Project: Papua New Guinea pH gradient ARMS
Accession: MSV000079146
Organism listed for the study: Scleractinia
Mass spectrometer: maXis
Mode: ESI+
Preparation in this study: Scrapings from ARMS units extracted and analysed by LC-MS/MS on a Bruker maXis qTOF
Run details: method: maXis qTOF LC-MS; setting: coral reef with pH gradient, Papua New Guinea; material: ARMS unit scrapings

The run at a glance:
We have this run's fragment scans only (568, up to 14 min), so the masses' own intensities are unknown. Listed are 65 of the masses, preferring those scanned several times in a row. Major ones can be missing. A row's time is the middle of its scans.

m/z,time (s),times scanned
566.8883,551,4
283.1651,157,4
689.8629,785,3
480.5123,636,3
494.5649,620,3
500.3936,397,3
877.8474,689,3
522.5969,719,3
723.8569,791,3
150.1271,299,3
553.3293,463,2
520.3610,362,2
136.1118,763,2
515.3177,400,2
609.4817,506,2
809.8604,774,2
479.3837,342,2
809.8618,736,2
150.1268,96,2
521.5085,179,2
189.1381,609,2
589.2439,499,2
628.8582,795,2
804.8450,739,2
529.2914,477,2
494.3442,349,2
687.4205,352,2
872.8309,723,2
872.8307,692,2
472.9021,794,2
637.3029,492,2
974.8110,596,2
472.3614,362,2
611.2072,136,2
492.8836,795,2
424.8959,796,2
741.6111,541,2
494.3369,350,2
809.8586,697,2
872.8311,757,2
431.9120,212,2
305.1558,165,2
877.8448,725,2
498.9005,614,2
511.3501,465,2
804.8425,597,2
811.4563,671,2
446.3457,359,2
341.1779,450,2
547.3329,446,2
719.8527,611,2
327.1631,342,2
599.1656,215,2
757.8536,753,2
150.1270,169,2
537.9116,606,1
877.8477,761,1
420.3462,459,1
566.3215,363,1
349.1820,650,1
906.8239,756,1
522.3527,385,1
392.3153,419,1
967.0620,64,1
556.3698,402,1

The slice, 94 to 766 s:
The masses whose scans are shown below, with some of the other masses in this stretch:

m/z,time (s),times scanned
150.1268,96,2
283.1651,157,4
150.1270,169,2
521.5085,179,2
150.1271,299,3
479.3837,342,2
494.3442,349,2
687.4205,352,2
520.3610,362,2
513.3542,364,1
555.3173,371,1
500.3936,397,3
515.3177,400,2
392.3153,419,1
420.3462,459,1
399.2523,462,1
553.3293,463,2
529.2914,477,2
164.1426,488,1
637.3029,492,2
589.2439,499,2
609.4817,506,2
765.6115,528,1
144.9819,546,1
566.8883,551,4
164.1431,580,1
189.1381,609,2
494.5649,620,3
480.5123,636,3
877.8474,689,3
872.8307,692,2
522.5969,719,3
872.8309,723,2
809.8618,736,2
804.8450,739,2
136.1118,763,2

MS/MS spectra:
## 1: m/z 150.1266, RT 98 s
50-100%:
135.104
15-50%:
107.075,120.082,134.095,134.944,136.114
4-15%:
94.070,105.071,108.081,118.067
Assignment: Ion formula C10H16N+; adduct and structure open. Estimated probability 1.00. Class: Pyridines and derivatives.
Annotated peaks:
- 105.071 C8H9+ (C2H7N lost)
- 108.081 C7H10N+ (C3H6 lost)
- 134.095 C9H12N+ (CH4 lost)

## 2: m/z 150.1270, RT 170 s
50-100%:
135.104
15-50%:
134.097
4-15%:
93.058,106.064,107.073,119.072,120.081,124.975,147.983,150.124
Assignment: Ion formula C10H16N+; adduct and structure open. Estimated probability 1.00.
Annotated peaks:
- 106.064 C7H8N+ (C3H8 lost)
- 120.081 C8H10N+ (C2H6 lost)
- 134.097 C9H12N+ (CH4 lost)

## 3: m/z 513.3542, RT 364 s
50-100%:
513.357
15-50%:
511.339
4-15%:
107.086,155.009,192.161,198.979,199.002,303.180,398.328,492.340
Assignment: Tentative composition C30H50NaO5+. This ion alone may not settle the call.

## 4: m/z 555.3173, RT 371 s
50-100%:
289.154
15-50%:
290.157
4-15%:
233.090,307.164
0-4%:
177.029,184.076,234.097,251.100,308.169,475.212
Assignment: Ion formula C24H54NaO8P2+; adduct and structure open. Estimated probability 0.98.
Annotated peaks:
- 233.090 C8H19NaO4P+

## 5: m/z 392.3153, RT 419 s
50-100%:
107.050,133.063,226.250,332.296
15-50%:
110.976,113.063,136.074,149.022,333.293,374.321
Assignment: Tentative composition C24H42NO3+. Estimated probability 0.87.
Annotated peaks:
- 107.050 C7H7O+
- 133.063 C9H9O+
- 136.074 C8H10NO+
- 149.022 C8H5O3+
- 226.250 C15H32N+
- 332.296 C22H38NO+ (C2H4O2 lost)

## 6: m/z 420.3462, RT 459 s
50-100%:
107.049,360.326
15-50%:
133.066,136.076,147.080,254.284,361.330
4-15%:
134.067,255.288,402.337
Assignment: Ion formula C26H46NO3+; adduct and structure open. Estimated probability 0.94.
Annotated peaks:
- 107.049 C7H7O+
- 133.066 C9H9O+
- 136.076 C8H10NO+
- 147.080 C10H11O+
- 254.284 C17H36N+
- 360.326 C24H42NO+ (C2H4O2 lost)
- 402.337 C26H44NO2+ (H2O lost)

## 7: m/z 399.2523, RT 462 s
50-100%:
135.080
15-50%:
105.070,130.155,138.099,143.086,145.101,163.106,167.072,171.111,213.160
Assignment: Tentative composition C25H35O4+. Some main peaks are unassigned, so the spectrum may be mixed.

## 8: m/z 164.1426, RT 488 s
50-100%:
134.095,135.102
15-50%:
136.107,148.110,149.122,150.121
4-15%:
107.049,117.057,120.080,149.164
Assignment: Ion C11H18N+, likely [M+H]+ of C11H17N; structure open. Estimated probability 0.97.
Annotated peaks:
- 120.080 C8H10N+ (C3H8 lost)
- 134.095 C9H12N+ (C2H6 lost)
- 148.110 C10H14N+ (CH4 lost)

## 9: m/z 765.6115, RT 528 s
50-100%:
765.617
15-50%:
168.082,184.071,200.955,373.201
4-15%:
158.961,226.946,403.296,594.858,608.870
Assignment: Tentatively the lipid PC 33:0 (C41H82NO8P, [M+NH4]+).

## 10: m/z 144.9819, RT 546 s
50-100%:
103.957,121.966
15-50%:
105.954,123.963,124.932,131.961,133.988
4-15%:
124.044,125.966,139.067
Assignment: Reads as inorganic or metal-containing ion. Estimated probability 0.80.

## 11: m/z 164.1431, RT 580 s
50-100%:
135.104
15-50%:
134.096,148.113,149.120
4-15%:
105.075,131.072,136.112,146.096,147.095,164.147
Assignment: Ion C11H18N+, likely [M+H]+ of C11H17N; structure open. Estimated probability 0.94.
Annotated peaks:
- 134.096 C9H12N+ (C2H6 lost)
- 136.112 C9H14N+ (C2H4 lost)
- 148.113 C10H14N+ (CH4 lost)

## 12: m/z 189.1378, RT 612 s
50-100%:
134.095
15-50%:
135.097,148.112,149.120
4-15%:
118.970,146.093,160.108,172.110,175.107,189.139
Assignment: Ion formula C12H17N2+; adduct and structure open. Estimated probability 1.00.
Annotated peaks:
- 134.095 C9H12N+ (C3H5N lost)
- 148.112 C10H14N+ (C2H3N lost)
- 172.110 C12H14N+ (NH3 lost)
- 189.139 C12H17N2+ (precursor)

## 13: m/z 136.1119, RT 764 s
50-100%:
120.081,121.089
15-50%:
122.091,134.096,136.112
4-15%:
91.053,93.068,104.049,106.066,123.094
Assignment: Ion formula C9H14N+; adduct and structure open. Estimated probability 1.00. Class: Pyridines and derivatives.
Annotated peaks:
- 91.053 C7H7+ (C2H7N lost)
- 93.068 C7H9+ (C2H5N lost)
- 106.066 C7H8N+ (C2H6 lost)
- 120.081 C8H10N+ (CH4 lost)
- 136.112 C9H14N+ (precursor)

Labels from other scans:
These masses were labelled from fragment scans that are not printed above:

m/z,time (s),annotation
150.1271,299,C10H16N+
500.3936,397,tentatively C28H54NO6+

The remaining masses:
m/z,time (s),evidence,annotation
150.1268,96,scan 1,C10H16N+
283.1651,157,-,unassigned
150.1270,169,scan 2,C10H16N+
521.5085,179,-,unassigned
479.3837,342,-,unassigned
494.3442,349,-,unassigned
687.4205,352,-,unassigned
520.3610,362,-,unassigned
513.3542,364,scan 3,tentatively C30H50NaO5+
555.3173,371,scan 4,C24H54NaO8P2+
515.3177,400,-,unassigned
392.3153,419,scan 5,tentatively C24H42NO3+
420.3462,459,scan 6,C26H46NO3+
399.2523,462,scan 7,tentatively C25H35O4+ (the spectrum may be mixed)
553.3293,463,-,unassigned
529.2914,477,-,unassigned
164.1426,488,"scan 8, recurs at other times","probably C11H17N [M+H]+ (perhaps background, or a peak's tail)"
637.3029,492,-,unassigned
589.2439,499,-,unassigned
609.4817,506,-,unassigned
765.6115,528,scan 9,"tentatively PC 33:0, C41H82NO8P [M+NH4]+"
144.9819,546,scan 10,probably an inorganic or metal-containing ion
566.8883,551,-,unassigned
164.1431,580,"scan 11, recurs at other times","probably C11H17N [M+H]+ (perhaps background, or a peak's tail)"
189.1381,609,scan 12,C12H17N2+
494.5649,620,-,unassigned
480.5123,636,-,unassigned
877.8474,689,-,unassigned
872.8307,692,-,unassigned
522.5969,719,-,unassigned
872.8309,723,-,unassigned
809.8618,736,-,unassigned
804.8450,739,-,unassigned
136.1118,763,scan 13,C9H14N+